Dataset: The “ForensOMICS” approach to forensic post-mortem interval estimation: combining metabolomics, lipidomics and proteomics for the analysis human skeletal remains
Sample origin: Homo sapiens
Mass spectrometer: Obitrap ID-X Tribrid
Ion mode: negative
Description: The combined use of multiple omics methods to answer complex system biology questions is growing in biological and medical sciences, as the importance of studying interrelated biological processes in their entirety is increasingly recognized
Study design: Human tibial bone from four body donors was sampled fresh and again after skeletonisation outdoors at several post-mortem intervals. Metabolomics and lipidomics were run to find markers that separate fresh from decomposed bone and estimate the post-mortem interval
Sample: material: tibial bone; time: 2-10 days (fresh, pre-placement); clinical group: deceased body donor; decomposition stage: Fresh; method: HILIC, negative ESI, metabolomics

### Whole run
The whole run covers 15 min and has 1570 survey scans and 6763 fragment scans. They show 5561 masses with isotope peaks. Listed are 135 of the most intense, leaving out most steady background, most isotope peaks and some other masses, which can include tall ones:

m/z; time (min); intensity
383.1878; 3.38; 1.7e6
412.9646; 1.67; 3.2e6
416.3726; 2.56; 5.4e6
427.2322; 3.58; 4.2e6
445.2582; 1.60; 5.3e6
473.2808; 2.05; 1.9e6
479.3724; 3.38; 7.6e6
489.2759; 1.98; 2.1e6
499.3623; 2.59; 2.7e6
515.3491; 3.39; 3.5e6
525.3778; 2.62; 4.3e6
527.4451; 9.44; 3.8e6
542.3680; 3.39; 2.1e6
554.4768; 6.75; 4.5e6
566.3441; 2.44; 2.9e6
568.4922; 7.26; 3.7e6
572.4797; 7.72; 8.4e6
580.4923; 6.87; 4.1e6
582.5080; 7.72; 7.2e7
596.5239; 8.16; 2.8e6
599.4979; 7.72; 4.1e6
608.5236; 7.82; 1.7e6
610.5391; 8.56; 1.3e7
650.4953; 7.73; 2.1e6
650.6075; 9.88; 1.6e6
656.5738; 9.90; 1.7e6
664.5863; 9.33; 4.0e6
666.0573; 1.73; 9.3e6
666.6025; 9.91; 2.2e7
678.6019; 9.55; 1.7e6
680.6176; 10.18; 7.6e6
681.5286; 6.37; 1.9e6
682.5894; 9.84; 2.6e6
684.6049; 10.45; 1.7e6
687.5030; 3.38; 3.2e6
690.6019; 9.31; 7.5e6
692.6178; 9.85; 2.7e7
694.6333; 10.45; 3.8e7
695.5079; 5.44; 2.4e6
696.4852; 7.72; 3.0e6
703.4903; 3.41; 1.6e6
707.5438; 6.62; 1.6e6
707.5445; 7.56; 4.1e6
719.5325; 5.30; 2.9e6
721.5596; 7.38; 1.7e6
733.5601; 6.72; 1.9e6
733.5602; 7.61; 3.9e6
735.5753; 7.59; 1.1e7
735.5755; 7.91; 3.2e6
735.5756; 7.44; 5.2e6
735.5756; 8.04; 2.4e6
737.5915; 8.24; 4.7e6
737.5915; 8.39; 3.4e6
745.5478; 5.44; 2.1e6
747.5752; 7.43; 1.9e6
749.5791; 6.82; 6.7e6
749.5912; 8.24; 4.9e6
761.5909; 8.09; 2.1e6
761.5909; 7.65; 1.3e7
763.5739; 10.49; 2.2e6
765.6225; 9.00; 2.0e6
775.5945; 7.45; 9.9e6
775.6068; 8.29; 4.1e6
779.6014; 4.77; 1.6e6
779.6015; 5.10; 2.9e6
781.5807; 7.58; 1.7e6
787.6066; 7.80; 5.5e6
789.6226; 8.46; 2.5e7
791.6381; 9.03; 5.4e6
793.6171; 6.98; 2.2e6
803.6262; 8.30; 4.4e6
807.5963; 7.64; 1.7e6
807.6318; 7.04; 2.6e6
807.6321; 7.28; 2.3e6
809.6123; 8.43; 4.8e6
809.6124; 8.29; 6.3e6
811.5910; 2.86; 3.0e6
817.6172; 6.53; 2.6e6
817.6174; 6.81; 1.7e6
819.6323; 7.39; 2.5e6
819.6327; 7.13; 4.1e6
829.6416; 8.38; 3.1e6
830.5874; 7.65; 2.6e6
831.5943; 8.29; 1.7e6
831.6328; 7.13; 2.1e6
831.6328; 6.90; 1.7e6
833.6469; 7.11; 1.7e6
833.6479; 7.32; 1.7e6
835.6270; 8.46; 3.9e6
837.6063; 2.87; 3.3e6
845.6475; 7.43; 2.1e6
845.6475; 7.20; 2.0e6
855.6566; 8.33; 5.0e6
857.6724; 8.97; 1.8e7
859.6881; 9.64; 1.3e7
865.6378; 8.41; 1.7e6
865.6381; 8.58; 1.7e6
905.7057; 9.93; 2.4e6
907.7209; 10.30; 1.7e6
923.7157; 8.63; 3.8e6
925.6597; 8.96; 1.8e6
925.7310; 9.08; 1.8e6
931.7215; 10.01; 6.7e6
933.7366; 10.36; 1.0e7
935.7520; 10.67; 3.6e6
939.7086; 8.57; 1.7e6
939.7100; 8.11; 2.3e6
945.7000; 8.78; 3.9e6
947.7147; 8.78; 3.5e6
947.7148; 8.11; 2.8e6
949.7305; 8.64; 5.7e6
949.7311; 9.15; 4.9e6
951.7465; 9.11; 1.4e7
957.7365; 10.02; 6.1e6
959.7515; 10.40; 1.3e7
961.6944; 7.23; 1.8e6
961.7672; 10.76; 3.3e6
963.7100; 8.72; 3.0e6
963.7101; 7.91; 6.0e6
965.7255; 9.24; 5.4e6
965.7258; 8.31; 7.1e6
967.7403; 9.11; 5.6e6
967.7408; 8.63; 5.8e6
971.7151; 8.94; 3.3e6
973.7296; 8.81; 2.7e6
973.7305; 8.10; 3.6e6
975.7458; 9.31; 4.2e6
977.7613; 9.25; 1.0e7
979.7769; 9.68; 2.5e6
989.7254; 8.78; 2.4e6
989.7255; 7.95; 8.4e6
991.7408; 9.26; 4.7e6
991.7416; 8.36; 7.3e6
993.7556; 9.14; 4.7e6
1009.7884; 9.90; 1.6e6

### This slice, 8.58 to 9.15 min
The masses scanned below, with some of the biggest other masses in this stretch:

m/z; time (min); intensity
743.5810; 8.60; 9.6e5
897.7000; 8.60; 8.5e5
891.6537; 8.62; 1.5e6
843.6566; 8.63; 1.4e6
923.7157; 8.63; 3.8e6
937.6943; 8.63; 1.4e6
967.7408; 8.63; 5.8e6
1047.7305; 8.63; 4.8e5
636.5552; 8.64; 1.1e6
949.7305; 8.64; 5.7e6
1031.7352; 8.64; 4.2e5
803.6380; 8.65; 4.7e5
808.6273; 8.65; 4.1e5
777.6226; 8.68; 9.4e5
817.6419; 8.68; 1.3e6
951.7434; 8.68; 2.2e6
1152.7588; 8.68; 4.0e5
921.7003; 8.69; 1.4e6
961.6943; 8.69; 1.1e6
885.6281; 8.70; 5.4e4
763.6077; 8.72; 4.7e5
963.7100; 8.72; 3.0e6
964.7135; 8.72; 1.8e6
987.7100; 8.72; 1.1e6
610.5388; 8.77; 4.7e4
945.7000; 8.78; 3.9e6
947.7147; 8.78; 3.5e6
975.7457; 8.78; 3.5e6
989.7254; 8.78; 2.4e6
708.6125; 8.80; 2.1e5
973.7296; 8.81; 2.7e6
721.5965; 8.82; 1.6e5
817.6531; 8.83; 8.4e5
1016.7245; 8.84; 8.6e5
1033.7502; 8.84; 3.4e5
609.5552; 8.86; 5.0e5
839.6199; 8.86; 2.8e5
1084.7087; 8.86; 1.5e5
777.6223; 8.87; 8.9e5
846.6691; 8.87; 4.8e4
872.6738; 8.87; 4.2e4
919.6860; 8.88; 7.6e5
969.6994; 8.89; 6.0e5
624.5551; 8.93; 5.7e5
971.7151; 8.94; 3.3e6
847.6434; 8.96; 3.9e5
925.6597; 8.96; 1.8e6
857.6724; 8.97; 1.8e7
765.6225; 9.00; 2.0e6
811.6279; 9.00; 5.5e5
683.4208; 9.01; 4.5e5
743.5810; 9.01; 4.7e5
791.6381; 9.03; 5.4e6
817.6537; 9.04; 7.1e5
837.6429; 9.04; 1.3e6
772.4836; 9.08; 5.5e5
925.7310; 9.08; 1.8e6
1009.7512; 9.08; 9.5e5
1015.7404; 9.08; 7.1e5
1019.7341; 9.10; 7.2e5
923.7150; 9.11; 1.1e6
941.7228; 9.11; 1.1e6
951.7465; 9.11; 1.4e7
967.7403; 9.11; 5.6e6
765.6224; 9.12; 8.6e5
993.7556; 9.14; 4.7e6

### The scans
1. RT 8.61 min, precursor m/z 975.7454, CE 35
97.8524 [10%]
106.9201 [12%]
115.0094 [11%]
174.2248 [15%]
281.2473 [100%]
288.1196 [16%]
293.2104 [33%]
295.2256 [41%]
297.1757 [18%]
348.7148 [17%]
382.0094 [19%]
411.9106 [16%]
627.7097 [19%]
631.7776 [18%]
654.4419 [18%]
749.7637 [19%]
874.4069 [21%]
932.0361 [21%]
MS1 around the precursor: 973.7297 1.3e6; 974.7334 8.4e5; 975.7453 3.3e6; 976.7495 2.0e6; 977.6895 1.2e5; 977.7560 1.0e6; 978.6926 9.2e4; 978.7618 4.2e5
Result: Tentative composition C65H99O6-. A better scan would help confirm this. Much of the strong signal is not assigned to this ion.

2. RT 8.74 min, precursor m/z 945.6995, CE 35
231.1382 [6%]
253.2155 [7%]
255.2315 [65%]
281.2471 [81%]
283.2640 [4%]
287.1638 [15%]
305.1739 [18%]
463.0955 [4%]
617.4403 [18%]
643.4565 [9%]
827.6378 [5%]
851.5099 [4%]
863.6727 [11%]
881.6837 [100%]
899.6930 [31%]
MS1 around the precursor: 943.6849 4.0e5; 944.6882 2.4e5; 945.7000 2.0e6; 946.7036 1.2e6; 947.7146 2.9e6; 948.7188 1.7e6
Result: Tentative composition C56H97O11-. (p = 0.88).
Fragment ions:
- 231.1382 = C15H19O2-
- 253.2155 = C16H29O2-
- 255.2315 = C16H31O2-
- 281.2471 = C18H33O2-
- 283.2640 = C18H35O2-
- 287.1638 = C18H23O3-
- 305.1739 = C18H25O4-
- 617.4403 = C37H61O7-
- 643.4565 = C39H63O7-
- 827.6378 = C51H87O8- loss of C5H10O3
- 863.6727 = C55H91O7-
- 881.6837 = C55H93O8- loss of CH2O2 + H2O
- 899.6930 = C55H95O9- loss of CH2O2

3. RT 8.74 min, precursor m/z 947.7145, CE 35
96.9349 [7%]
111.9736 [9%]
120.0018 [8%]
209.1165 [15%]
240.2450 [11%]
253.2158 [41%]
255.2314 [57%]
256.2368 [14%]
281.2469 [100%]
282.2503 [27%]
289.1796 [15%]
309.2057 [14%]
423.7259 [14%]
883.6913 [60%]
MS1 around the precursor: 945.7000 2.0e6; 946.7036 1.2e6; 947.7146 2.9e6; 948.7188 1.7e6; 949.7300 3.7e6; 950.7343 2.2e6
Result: Tentative composition C56H99O11-. (p = 0.64).
Fragment ions:
- 209.1165 = C12H17O3-
- 253.2158 = C16H29O2-
- 255.2314 = C16H31O2-
- 281.2469 = C18H33O2-
- 289.1796 = C18H25O3-
- 309.2057 = C18H29O4-

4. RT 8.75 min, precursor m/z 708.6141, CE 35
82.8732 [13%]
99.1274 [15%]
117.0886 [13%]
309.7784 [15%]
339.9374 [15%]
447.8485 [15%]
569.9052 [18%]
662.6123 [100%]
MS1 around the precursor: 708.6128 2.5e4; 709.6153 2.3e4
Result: A weak lead: Cer 42:2;O3, C42H81NO4, [M+HCOO]-. Much of the strong signal is not assigned to this ion.

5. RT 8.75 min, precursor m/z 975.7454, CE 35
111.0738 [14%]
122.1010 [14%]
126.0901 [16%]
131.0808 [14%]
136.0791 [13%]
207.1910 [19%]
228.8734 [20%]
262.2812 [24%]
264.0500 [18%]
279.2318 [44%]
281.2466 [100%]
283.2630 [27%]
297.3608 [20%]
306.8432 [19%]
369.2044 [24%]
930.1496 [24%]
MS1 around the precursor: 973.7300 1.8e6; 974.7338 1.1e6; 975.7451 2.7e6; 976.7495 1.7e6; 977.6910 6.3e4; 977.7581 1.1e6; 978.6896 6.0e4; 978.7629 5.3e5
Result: C65H99O6-; most likely C65H100O6 as [M-H]-. No structure assigned. Much of the strong signal is not assigned to this ion.

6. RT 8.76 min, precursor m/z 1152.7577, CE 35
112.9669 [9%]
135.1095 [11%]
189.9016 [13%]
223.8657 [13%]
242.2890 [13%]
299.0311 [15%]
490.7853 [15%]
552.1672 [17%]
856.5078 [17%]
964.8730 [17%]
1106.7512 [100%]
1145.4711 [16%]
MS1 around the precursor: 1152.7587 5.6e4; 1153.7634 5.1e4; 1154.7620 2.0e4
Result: Ion formula C59H110NO20-; adduct and structure open. A better scan would help confirm this. (p = 0.96).
Fragment ions:
- 856.5078 = C37H78NO20-
- 1106.7512 = C58H108NO18- loss of CH2O2

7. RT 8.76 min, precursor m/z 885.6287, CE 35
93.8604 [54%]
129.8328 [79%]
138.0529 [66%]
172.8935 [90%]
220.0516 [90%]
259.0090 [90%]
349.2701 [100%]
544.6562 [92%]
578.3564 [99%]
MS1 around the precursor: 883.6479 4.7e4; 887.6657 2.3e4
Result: Tentative composition C46H91N2NaO10P-. Another ion of the same compound would help confirm this. (p = 0.89).
Fragment ions:
- 138.0529 = C5H9NNaO2-

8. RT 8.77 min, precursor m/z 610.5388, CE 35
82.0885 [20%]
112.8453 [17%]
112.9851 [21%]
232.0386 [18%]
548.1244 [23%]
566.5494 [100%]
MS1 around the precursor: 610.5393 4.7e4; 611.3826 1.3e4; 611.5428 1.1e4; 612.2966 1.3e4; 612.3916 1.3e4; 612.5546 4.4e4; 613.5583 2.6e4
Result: Tentative composition C37H72NO5-. (p = 0.58).
Fragment ions:
- 566.5494 = C36H72NO3- loss of CO2

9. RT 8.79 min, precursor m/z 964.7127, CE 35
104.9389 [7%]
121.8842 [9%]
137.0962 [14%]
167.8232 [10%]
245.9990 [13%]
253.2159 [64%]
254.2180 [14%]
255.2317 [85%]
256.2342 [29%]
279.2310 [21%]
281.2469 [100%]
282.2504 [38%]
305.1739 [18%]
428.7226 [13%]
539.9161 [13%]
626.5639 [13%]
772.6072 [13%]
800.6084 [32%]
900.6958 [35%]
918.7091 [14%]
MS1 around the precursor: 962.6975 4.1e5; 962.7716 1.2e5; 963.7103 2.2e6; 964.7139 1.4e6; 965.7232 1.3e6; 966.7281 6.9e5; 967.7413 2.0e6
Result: Mass differences fit CH2O2 to 918.7091, CH2O2 + H2O to 900.6958.

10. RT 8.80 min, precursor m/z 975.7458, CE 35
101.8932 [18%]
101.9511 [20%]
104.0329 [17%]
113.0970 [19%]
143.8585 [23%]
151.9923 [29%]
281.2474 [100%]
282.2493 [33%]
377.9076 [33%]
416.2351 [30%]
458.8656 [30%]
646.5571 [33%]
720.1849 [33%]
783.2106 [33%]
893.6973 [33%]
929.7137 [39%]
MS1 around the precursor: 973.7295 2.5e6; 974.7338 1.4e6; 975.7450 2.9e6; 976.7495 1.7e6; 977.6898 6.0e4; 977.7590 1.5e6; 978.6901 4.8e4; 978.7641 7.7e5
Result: Tentative composition C65H99O6-. A better scan would help confirm this. Much of the strong signal is not assigned to this ion.

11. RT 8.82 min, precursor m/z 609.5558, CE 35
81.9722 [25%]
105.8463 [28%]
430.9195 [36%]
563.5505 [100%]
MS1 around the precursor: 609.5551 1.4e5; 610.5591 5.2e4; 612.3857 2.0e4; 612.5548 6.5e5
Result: Tentative composition C37H73N2O4-. (p = 0.89). Class: Fatty Acyls.
Fragment ions:
- 563.5505 = C36H71N2O2- loss of CH2O2

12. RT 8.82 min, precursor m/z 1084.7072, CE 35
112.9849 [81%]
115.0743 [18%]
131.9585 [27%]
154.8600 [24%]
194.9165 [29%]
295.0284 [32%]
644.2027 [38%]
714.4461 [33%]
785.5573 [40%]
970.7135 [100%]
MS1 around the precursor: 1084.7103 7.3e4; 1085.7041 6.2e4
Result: Tentative composition C56H103NNaO17-. Another ion of the same compound would help confirm this. (p = 0.87).
Fragment ions:
- 112.9849 = C2H2NaO4-
- 714.4461 = C37H64NO12-

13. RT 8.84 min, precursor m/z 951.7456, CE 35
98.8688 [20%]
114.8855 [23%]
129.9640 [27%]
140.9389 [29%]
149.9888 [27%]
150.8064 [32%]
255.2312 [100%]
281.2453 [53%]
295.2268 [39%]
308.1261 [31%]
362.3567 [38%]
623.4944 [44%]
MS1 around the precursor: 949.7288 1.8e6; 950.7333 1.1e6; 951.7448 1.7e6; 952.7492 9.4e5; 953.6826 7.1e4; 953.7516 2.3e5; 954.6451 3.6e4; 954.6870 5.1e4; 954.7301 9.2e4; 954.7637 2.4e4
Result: Tentative composition C63H99O6-.
Fragment ions:
- 255.2312 = C16H31O2-
- 281.2453 = C18H33O2-
- 295.2268 = C18H31O3-

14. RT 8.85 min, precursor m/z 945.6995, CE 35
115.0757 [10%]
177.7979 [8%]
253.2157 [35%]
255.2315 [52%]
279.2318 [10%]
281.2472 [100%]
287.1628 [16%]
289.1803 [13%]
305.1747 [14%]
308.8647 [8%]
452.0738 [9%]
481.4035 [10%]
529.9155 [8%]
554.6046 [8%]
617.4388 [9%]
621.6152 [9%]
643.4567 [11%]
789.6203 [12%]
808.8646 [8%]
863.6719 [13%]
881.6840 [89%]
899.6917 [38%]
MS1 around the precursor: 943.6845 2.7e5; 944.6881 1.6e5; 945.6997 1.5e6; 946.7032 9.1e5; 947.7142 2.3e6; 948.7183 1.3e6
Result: Tentative composition C56H97O11-. (p = 0.88).
Fragment ions:
- 115.0757 = C6H11O2-
- 253.2157 = C16H29O2-
- 255.2315 = C16H31O2-
- 279.2318 = C18H31O2-
- 281.2472 = C18H33O2-
- 287.1628 = C18H23O3-
- 289.1803 = C18H25O3-
- 305.1747 = C18H25O4-
- 481.4035 = C33H53O2-
- 617.4388 = C37H61O7-
- 621.6152 = C41H81O3-
- 643.4567 = C39H63O7-
- 789.6203 = C48H85O8- loss of C8H12O3
- 863.6719 = C55H91O7-
- 881.6840 = C55H93O8- loss of CH2O2 + H2O
- 899.6917 = C55H95O9- loss of CH2O2

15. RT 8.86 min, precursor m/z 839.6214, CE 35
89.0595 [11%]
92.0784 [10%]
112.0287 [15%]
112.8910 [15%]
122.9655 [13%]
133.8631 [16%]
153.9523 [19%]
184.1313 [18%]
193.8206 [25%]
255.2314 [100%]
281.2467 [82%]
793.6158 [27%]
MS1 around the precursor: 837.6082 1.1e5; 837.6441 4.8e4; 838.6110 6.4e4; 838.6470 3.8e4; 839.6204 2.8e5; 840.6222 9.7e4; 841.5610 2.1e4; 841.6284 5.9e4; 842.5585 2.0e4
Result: Tentative composition C45H89N2NaO8P-. Another ion of the same compound would help confirm this. (p = 0.84).
Fragment ions:
- 184.1313 = C8H19NNaO2-
- 255.2314 = C16H31O2-
- 793.6158 = C44H87N2NaO6P- loss of CH2O2

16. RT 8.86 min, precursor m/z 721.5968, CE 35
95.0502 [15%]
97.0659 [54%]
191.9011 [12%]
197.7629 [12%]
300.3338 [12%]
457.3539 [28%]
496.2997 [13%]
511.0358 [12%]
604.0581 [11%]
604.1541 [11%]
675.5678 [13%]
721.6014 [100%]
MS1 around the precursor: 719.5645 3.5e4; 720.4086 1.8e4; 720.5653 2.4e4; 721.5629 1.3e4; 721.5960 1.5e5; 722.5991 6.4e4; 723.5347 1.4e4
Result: Formula candidates: C44H81O7-, score 0.21.

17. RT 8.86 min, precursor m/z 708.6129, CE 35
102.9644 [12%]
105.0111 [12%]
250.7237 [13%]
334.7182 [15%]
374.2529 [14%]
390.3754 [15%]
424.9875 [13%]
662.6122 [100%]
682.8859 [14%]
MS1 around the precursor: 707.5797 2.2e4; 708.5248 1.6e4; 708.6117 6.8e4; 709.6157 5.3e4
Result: A weak lead: Cer 42:2;O3, C42H81NO4, [M+HCOO]-. (p = 0.69).
Fragment ions:
- 374.2529 = C19H36NO6-
- 390.3754 = C26H48NO-
- 662.6122 = C42H80NO4- loss of CH2O2

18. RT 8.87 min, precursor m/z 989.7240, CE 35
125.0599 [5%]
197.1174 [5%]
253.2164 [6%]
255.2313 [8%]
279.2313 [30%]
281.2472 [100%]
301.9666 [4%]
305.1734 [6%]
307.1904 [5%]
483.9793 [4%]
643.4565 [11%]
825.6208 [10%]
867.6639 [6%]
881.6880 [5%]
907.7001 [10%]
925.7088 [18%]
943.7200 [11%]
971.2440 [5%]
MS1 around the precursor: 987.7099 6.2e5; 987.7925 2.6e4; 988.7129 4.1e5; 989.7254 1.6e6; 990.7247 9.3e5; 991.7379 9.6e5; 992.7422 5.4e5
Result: Mass differences fit CH2O2 to 943.7200, CH2O2 + H2O to 925.7088.

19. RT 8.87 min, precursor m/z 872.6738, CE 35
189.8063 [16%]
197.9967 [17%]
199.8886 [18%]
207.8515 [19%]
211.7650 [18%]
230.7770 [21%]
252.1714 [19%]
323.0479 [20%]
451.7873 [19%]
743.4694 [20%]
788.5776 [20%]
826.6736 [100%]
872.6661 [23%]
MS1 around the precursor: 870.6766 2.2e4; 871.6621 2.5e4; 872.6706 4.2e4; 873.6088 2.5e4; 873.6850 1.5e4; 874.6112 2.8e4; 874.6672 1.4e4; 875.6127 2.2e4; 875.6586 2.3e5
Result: Tentative composition C49H94NO11-. A better scan would help confirm this.

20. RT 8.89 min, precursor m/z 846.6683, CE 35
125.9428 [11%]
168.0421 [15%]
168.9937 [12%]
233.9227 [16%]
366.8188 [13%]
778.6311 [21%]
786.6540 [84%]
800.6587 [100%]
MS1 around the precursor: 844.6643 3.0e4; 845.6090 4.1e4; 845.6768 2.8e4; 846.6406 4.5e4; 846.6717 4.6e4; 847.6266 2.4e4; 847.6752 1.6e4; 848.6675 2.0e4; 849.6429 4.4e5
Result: Probably HexCer 40:0;O3, C46H91NO9, as [M+HCOO]-. A better scan would help confirm this. (p = 0.89).
Fragment ions:
- 800.6587 = C46H90NO9- loss of CH2O2

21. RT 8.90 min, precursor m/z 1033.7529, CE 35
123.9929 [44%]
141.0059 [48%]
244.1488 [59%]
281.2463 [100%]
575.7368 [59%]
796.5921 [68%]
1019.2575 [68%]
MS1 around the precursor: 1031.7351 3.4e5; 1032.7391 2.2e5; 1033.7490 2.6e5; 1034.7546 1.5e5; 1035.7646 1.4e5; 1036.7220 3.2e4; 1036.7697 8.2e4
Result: Ion formula C60H105O13-; adduct and structure open. Another ion of the same compound would help confirm this.

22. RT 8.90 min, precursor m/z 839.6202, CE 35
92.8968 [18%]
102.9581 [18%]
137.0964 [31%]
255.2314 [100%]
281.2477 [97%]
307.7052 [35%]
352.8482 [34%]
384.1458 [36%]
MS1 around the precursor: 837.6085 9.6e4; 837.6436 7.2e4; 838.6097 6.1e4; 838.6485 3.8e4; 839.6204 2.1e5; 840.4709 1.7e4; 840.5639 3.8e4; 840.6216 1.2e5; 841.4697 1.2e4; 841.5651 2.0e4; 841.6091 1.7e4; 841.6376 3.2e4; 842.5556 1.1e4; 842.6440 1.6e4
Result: Tentative composition C45H89N2NaO8P-. Another ion of the same compound would help confirm this. (p = 0.62).
Fragment ions:
- 102.9581 = C2O3P-
- 137.0964 = C9H13O-
- 255.2314 = C16H31O2-

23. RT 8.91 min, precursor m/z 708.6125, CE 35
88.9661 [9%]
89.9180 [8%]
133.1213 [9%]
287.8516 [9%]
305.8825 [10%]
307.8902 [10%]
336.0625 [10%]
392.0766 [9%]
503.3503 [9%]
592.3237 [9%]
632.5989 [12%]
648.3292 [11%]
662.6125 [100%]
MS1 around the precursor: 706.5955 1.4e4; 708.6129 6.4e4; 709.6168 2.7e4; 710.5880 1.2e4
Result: Probably Cer 42:2;O3, C42H81NO4, as [M+HCOO]-. (p = 0.74).
Fragment ions:
- 632.5989 = C41H78NO3- loss of C2H4O3
- 662.6125 = C42H80NO4- loss of CH2O2

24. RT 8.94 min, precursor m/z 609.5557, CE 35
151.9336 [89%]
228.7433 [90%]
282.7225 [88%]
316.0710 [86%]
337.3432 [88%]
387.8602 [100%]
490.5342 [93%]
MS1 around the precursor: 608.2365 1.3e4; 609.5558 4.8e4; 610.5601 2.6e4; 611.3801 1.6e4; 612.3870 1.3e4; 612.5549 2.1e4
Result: Reads as inorganic or metal-containing ion. (p = 0.65)

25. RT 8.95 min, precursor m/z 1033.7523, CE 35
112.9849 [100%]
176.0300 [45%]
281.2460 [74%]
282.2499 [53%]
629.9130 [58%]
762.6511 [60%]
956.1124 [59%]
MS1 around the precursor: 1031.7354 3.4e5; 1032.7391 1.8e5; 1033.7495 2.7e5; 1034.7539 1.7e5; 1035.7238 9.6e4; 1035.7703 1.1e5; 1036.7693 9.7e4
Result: Ion formula C60H105O13-; adduct and structure open. Another ion of the same compound would help confirm this. Much of the strong signal is not assigned to this ion.

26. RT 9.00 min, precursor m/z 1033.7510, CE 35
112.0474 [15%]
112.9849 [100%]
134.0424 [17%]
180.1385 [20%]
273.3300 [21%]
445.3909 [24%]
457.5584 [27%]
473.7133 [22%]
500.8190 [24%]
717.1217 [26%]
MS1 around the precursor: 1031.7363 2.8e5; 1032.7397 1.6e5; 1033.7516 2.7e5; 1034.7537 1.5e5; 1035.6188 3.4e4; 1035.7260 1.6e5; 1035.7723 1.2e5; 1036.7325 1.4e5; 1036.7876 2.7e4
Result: Ion formula C60H105O13-; adduct and structure open. Another ion of the same compound would help confirm this. Much of the strong signal is not assigned to this ion.

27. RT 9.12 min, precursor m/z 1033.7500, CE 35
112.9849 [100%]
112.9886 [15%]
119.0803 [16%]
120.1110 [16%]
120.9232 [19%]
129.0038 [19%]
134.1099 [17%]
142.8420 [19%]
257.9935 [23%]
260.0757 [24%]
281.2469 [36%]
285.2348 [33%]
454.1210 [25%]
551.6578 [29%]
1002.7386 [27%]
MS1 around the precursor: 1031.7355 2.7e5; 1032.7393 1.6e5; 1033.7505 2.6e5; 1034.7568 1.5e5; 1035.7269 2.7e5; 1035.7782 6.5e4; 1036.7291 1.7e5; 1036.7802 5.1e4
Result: Tentative composition C60H105O13-. Another ion of the same compound would help confirm this. Much of the strong signal is not assigned to this ion.

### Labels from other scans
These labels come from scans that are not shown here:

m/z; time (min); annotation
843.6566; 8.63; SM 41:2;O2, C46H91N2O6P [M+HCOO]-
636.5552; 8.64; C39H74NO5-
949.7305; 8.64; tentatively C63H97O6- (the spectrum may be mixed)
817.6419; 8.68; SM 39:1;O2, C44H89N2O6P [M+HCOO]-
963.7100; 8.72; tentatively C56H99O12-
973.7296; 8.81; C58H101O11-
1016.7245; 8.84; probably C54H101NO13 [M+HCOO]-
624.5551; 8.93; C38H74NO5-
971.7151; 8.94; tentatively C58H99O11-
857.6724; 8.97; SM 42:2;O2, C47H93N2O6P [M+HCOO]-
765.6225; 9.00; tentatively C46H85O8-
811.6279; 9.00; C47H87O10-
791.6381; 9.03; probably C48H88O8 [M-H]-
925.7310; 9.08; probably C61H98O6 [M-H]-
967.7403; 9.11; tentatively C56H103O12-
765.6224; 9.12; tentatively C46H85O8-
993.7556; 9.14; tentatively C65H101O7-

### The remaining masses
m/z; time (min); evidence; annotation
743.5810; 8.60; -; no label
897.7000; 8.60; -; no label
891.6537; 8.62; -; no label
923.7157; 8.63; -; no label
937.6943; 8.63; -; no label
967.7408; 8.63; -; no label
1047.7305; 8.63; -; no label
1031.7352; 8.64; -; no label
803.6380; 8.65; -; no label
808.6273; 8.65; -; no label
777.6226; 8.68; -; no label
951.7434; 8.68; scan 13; tentatively C63H99O6-
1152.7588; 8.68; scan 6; probably C59H110NO20-
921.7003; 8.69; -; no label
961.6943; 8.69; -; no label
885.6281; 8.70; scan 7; tentatively C46H91N2NaO10P-
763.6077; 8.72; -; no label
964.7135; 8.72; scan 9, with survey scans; probably an isotope peak of 963.7100
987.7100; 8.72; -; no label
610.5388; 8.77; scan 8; tentatively C37H72NO5-
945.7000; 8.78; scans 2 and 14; tentatively C56H97O11-
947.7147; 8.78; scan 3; tentatively C56H99O11-
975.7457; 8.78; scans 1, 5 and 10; probably C65H100O6 [M-H]- (the spectrum may be mixed)
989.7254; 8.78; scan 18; no label
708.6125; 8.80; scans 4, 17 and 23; likely Cer 42:2;O3, C42H81NO4 [M+HCOO]-
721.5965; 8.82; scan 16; no label
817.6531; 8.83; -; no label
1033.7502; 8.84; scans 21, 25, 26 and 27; probably C60H105O13-
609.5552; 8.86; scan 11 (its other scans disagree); tentatively C37H73N2O4-
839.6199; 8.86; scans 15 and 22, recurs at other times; tentatively C45H89N2NaO8P- (perhaps background, or a peak's tail)
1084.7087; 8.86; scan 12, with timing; probably [M+HCOO+HCOONa]- of the molecule that gives 1016.7245 (C54H101NO13)
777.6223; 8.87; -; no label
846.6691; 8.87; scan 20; likely HexCer 40:0;O3, C46H91NO9 [M+HCOO]-
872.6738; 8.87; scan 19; tentatively C49H94NO11-
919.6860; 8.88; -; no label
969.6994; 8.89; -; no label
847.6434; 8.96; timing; probably [M+Cl]- of the molecule that gives 857.6724 (SM 42:2;O2)
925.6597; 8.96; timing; probably [M+HCOO+HCOONa]- of the molecule that gives 857.6724 (SM 42:2;O2)
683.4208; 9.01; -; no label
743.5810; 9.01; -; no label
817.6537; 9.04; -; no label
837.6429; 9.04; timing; probably [M+HCOO]- of the molecule that gives 791.6381 (C48H88O8)
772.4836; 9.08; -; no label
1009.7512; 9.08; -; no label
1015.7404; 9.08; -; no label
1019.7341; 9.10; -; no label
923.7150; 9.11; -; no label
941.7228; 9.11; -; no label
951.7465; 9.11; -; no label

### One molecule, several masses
- At 8.84 min, 2 masses probably come from one molecule, C54H101NO13: 1016.7245 [M+HCOO]- and 1084.7087 [M+HCOO+HCOONa]-.
- At 8.97 min, 3 masses probably come from one molecule, SM 42:2;O2 (C47H93N2O6P): 857.6724 [M+HCOO]-, 847.6434 [M+Cl]- and 925.6597 [M+HCOO+HCOONa]-.
- At 9.03 min, 2 masses probably come from one molecule, C48H88O8: 791.6381 [M-H]- and 837.6429 [M+HCOO]-.